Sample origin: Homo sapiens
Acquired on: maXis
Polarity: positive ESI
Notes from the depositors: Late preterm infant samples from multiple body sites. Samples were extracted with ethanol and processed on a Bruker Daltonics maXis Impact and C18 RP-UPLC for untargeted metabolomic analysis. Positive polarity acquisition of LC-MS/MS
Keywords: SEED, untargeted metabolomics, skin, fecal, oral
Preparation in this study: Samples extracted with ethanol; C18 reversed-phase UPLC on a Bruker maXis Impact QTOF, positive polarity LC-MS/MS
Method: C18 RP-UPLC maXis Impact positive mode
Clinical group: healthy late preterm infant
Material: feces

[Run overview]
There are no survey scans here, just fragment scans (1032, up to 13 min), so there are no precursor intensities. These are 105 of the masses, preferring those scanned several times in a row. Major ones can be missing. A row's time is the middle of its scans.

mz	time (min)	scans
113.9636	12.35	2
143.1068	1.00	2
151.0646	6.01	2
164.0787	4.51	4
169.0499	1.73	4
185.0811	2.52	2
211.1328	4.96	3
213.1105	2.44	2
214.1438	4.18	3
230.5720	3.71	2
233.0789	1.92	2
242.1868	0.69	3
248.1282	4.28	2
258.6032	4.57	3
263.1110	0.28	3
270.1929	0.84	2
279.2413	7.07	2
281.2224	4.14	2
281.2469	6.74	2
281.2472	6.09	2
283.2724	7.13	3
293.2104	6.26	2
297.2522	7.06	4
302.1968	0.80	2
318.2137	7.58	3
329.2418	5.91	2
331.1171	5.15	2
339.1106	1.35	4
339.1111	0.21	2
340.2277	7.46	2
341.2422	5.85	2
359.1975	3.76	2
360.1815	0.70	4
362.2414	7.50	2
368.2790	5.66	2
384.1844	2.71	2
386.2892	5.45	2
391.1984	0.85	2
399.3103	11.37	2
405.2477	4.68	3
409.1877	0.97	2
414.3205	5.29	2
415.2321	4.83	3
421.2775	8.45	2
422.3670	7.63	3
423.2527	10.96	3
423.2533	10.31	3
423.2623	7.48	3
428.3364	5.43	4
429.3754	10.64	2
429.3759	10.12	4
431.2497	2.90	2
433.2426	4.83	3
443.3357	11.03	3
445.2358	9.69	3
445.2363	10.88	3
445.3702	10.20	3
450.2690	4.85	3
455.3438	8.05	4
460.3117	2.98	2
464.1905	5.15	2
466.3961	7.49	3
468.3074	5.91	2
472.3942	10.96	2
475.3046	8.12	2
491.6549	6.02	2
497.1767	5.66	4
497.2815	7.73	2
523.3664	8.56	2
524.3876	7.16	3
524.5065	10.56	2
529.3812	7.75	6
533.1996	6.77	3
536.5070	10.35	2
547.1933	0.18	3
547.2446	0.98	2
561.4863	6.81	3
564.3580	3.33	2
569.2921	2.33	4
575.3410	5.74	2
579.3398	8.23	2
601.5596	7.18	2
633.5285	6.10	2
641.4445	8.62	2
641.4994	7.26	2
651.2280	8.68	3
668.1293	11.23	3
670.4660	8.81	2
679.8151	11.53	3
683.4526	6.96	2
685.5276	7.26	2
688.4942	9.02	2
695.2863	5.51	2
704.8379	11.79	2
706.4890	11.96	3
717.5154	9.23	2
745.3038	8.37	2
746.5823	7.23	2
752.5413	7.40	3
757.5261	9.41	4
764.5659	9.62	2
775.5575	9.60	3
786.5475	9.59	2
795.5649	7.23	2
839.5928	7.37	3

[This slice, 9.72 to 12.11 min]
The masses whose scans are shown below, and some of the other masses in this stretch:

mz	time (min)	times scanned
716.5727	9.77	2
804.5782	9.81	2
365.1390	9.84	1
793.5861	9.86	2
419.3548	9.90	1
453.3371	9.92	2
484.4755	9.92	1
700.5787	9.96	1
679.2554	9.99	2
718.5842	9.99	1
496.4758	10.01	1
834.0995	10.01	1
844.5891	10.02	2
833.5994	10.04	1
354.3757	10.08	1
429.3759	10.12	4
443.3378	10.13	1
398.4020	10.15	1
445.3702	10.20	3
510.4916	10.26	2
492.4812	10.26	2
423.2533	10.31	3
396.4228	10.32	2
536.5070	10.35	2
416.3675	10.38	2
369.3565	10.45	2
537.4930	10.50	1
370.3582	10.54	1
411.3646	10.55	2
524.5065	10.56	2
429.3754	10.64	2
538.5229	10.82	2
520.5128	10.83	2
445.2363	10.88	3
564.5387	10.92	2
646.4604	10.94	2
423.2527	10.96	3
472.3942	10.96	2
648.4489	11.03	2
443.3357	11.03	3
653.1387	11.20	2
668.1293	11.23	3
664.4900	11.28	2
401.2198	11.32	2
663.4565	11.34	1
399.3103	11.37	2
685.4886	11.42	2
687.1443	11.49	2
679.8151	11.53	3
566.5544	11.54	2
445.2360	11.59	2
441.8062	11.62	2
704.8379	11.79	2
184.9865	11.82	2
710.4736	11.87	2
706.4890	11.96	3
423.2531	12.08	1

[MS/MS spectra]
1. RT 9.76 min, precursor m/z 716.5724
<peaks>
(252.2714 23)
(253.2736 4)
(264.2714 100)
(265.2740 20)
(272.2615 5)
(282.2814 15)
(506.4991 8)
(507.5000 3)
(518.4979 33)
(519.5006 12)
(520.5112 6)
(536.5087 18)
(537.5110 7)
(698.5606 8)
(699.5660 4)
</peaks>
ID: Composition C40H78NO9+; not identified further. Much of the strong signal is not assigned to this ion.

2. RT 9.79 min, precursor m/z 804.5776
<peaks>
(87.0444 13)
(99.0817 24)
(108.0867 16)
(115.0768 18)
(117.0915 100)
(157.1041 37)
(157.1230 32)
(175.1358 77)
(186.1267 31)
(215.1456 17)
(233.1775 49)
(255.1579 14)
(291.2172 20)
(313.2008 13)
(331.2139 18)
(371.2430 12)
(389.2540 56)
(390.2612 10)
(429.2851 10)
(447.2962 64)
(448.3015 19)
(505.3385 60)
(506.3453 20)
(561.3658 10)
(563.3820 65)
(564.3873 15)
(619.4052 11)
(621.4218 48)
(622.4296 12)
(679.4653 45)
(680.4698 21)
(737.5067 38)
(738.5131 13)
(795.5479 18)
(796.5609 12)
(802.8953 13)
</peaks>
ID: Low-mass fragments fit 115.0768 C6H11O2+, 99.0817 C6H11O+, 87.0444 C4H7O2+.

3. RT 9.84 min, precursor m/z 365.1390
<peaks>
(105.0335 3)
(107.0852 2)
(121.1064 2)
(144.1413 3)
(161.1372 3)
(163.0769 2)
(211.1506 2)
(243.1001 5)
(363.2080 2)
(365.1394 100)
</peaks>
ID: Tentative composition C20H22NaO5+. This scan alone may not settle the call. Estimated probability 0.86.
Peak formulas, by exact mass: m/z 105.0335 C7H5O+ | m/z 107.0852 C8H11+ | m/z 163.0769 C10H11O2+ | m/z 365.1394 C20H22NaO5+ precursor

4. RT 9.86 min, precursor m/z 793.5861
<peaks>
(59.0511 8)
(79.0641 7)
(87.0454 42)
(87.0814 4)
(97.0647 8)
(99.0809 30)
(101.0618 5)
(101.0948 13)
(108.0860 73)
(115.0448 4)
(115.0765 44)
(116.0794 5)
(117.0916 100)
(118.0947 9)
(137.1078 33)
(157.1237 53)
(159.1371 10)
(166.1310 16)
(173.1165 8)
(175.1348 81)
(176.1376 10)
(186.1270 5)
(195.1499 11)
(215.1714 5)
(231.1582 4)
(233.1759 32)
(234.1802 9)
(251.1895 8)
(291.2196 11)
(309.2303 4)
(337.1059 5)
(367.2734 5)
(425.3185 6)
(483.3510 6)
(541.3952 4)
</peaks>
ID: Low-mass fragments fit 157.1237 C9H17O2+, 137.1078 C8H13N2+, 115.0765 C6H11O2+, 87.0454 C4H7O2+.

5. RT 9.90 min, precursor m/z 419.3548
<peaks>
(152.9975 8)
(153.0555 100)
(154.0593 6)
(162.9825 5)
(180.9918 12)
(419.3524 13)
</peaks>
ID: Ion C27H47O3+, likely [M+H]+ of C27H46O3; structure open. This scan alone may not settle the call. Estimated probability 0.81.
Structure candidates for C27H46O3 [M+H]+, most likely first: CCCCCCCCCCCCCCCCCCCCC1=CC(=O)C=C(OC)C1=O (in silico) (0.07) | COc1c(O)cc(O)cc1CCC(C)CCCC(C)CCCC(C)CCC=C(C)C (0.03) | not listed (0.90)
Peak formulas, by exact mass: m/z 153.0555 C8H9O3+ | m/z 419.3524 C27H47O3+ precursor

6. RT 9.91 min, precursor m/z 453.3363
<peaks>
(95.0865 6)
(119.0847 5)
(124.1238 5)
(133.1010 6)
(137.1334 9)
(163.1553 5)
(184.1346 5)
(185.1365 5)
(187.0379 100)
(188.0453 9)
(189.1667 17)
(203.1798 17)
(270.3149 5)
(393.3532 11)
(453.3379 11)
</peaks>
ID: Tentative composition C30H45O3+. Estimated probability 0.56.
Peak formulas, by exact mass: m/z 95.0865 C7H11+ | m/z 119.0847 C9H11+ | m/z 133.1010 C10H13+ | m/z 137.1334 C10H17+ | m/z 187.0379 C11H7O3+ | m/z 203.1798 C15H23+ | m/z 453.3379 C30H45O3+ precursor

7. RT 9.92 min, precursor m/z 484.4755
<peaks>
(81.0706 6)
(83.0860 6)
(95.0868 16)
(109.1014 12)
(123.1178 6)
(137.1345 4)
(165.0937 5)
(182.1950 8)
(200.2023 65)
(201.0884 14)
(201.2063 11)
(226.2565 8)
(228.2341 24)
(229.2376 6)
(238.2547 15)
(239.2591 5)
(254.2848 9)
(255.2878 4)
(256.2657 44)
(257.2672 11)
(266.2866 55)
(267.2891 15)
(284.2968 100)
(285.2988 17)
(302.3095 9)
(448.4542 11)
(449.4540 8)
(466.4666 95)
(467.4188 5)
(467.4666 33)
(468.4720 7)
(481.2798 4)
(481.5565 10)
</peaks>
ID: Ion C30H62NO3+, likely [M+H]+ of C30H61NO3; structure open. Estimated probability 0.95.
Peak formulas, by exact mass: m/z 81.0706 C6H9+ | m/z 83.0860 C6H11+ | m/z 95.0868 C7H11+ | m/z 109.1014 C8H13+ | m/z 123.1178 C9H15+ | m/z 200.2023 C12H26NO+ | m/z 228.2341 C14H30NO+ | m/z 238.2547 C16H32N+ | m/z 254.2848 C17H36N+ | m/z 256.2657 C16H34NO+ | m/z 266.2866 C18H36N+ | m/z 284.2968 C18H38NO+ | m/z 448.4542 C30H58NO+

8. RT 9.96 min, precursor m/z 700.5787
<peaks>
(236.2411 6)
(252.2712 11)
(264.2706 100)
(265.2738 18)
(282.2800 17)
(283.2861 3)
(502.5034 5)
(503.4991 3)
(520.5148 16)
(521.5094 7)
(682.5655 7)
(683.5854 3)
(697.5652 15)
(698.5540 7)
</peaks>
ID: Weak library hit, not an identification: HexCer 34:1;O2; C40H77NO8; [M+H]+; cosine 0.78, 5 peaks. Mass differences fit C6H12O6 to 520.5148.

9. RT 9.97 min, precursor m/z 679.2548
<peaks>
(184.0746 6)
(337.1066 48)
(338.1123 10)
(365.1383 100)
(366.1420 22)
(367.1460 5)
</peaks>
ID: Formula candidates: C33H43O15+ 0.18; C31H44NaO15+ 0.10; C40H39O10+ 0.08.

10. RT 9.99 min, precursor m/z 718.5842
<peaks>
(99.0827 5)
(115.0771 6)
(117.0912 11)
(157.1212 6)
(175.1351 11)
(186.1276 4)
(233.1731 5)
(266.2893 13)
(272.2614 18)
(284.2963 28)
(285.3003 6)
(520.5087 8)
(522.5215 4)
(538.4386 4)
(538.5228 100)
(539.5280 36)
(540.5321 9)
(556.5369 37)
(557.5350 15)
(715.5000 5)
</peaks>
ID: A weak lead: HexCer 34:0;O3, C40H79NO9, [M+H]+. Estimated probability 0.68.
Peak formulas, by exact mass: m/z 117.0912 C6H13O2+ | m/z 157.1212 C9H17O2+ | m/z 186.1276 C13H16N+ | m/z 233.1731 C12H25O4+ | m/z 284.2963 C18H38NO+ | m/z 520.5087 C34H66NO2+ | m/z 522.5215 C34H68NO2+ | m/z 538.5228 C34H68NO3+

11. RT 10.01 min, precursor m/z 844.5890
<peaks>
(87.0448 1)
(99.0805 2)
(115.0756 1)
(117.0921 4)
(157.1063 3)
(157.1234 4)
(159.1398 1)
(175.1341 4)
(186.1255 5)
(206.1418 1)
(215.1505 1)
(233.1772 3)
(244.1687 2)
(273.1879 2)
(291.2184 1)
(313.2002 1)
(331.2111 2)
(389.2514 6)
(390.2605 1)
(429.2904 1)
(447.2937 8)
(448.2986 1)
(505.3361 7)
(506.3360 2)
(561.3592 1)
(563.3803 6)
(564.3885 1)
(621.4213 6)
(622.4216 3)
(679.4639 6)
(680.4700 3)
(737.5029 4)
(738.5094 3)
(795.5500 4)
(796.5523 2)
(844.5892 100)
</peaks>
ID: Low-mass fragments fit 157.1234 C9H17O2+, 117.0921 C6H13O2+, 87.0448 C4H7O2+.

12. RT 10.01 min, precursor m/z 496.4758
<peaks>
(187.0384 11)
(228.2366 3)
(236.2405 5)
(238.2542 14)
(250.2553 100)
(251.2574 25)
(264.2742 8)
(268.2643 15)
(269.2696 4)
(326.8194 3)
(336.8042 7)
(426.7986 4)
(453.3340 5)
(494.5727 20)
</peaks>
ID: Composition C31H62NO3+; not identified further.

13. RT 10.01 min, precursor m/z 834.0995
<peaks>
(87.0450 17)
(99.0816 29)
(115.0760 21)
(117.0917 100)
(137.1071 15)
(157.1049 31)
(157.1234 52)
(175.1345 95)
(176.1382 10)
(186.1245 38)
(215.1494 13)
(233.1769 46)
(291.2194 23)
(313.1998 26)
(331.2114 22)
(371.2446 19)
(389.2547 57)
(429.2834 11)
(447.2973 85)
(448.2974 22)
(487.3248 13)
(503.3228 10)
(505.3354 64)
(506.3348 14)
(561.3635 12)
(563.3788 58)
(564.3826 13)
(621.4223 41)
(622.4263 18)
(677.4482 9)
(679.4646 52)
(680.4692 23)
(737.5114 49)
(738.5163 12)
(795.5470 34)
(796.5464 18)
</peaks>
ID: Low-mass fragments fit 157.1234 C9H17O2+, 99.0816 C6H11O+, 87.0450 C4H7O2+.

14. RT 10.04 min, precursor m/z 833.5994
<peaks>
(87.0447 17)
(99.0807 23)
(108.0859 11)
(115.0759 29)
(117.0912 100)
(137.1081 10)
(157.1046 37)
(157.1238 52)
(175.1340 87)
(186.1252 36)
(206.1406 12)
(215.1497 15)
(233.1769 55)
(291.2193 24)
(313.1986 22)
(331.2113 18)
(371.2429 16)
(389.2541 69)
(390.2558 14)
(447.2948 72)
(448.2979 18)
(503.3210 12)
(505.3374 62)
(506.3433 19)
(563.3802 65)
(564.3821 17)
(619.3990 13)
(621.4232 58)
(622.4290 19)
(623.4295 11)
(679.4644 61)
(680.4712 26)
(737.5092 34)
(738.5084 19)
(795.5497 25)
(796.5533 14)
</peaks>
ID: Low-mass fragments fit 157.1238 C9H17O2+, 137.1081 C8H13N2+, 87.0447 C4H7O2+.

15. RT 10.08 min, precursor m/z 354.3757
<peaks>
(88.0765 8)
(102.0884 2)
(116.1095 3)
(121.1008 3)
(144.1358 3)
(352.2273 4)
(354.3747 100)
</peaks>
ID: Tentative composition C23H48NO+. This scan alone may not settle the call.

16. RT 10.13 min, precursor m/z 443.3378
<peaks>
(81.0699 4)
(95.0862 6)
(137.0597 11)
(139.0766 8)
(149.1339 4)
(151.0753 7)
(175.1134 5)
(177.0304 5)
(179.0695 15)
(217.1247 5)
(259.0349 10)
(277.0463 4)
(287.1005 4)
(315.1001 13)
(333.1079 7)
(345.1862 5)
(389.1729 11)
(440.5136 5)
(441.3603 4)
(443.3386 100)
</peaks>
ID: Low-mass fragments fit 149.1339 C11H17+, 95.0862 C7H11+, 81.0699 C6H9+.

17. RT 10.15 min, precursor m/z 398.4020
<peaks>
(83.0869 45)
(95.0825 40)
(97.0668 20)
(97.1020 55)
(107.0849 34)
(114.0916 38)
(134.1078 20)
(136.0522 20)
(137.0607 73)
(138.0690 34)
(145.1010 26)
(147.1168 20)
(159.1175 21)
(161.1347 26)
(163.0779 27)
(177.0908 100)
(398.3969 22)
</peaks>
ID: Composition C25H52NO2+; not identified further. This scan alone may not settle the call.

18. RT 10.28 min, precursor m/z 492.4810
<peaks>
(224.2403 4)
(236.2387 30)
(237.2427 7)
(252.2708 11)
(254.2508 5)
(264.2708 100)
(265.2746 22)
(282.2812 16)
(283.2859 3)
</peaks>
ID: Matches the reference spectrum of Cer 18:1;O2/14:0: C32H63NO3, ion [M+H-H2O]+. Double-bond positions are not determined. Belongs to ceramide.
Peak formulas, by exact mass: m/z 252.2708 C17H34N+ | m/z 264.2708 C18H34N+ | m/z 282.2812 C18H36NO+

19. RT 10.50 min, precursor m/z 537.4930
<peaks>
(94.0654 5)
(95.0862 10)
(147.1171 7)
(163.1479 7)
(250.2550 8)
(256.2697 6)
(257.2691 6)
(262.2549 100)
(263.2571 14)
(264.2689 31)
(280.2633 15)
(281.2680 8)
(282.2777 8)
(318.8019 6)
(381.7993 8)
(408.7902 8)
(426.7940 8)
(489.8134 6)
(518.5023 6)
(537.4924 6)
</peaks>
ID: Low-mass fragments fit 147.1171 C11H15+, 95.0862 C7H11+, 94.0654 C6H8N+.

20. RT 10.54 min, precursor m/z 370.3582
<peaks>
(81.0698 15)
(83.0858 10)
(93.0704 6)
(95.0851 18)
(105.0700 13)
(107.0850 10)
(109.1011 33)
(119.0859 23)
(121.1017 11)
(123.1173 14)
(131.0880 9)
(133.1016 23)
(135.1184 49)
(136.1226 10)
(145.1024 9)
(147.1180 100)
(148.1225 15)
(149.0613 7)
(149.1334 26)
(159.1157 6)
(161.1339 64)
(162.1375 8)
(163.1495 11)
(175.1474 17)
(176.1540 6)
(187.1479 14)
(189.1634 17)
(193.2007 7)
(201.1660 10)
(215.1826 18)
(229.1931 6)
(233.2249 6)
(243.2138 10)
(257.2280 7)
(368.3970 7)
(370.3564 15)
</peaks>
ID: Low-mass fragments fit 163.1495 C12H19+, 149.1334 C11H17+, 133.1016 C10H13+, 123.1173 C9H15+, 121.1017 C9H13+, 119.0859 C9H11+, 109.1011 C8H13+, 105.0700 C8H9+, 93.0704 C7H9+, 83.0858 C6H11+, 81.0698 C6H9+.

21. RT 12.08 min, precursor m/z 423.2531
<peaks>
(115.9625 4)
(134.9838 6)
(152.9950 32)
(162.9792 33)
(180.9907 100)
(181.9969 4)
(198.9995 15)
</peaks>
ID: [M+H]+ of C20H39O7P; best candidate, uncertain: dibutyl 2-dibutoxyphosphorylbutanedioate, CCCCOC(=O)CC(C(=O)OCCCC)P(=O)(OCCCC)OCCCC. This scan alone may not settle the call. Estimated probability 0.55.
Structure candidates for C20H39O7P [M+H]+, most likely first: dibutyl 2-dibutoxyphosphorylbutanedioate, CCCCOC(=O)CC(C(=O)OCCCC)P(=O)(OCCCC)OCCCC (0.55) | not listed (0.45)
Peak formulas, by exact mass: m/z 134.9838 C3H4O4P+ | m/z 152.9950 C3H6O5P+ | m/z 162.9792 C4H4O5P+ | m/z 180.9907 C4H6O6P+ | m/z 198.9995 C4H8O7P+

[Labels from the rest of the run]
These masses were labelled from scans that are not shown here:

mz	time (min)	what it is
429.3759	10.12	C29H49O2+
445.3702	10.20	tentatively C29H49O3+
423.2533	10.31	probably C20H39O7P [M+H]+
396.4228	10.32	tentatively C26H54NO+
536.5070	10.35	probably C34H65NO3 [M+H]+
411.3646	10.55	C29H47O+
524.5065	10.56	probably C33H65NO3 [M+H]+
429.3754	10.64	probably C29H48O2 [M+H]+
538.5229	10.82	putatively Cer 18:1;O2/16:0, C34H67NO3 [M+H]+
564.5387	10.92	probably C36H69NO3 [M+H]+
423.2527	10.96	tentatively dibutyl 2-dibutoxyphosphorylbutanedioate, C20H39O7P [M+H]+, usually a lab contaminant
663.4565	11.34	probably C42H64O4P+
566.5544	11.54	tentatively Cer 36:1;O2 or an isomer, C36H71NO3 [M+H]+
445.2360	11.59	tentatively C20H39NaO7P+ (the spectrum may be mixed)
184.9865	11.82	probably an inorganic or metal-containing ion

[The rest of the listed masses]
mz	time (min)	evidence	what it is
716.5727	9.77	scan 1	probably C40H78NO9+ (the spectrum may be mixed)
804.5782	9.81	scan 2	unknown
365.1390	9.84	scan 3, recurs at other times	tentatively C20H22NaO5+ (perhaps background, or a peak's tail)
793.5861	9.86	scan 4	unknown
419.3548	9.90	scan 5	probably C27H46O3 [M+H]+
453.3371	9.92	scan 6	tentatively C30H45O3+
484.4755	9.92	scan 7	probably C30H61NO3 [M+H]+
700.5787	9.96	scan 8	unknown
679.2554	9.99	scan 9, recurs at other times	unknown (perhaps background, or a peak's tail)
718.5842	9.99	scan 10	tentatively HexCer 34:0;O3, C40H79NO9 [M+H]+
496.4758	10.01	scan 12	probably C31H62NO3+
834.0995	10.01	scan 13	unknown
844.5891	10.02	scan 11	unknown
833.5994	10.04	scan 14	unknown
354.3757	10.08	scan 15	tentatively C23H48NO+
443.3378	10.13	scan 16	unknown
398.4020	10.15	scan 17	probably C25H52NO2+
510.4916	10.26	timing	probably [M+H]+ of the molecule that gives 492.4812 (putatively Cer 18:1;O2/14:0)
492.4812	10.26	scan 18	putatively Cer 18:1;O2/14:0, C32H63NO3 [M+H-H2O]+
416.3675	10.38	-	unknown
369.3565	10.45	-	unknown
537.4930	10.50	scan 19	unknown
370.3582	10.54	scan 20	unknown
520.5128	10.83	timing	probably [M+H-H2O]+ of the molecule that gives 538.5229 (putatively Cer 18:1;O2/16:0)
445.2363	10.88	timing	probably [M+Na]+ of the molecule that gives 423.2527 (tentatively dibutyl 2-dibutoxyphosphorylbutanedioate), usually a lab contaminant
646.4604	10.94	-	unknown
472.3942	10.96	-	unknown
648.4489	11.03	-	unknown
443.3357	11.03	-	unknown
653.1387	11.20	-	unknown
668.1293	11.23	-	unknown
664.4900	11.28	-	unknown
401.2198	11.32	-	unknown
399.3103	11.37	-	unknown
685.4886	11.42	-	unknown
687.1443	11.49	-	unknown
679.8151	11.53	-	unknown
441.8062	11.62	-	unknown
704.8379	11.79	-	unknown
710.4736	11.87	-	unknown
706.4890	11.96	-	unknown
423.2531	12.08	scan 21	tentatively dibutyl 2-dibutoxyphosphorylbutanedioate, C20H39O7P [M+H]+, usually a lab contaminant

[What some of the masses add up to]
- At 10.26 min, 2 masses probably come from one molecule, putatively Cer 18:1;O2/14:0 (C32H63NO3): 492.4812 [M+H-H2O]+ and 510.4916 [M+H]+.
- At 10.82 min, 2 masses probably come from one molecule, putatively Cer 18:1;O2/16:0 (C34H67NO3): 538.5229 [M+H]+ and 520.5128 [M+H-H2O]+.
- At 10.96 min, 2 masses probably come from one molecule, tentatively dibutyl 2-dibutoxyphosphorylbutanedioate (C20H39O7P), usually a lab contaminant: 423.2527 [M+H]+ and 445.2363 [M+Na]+.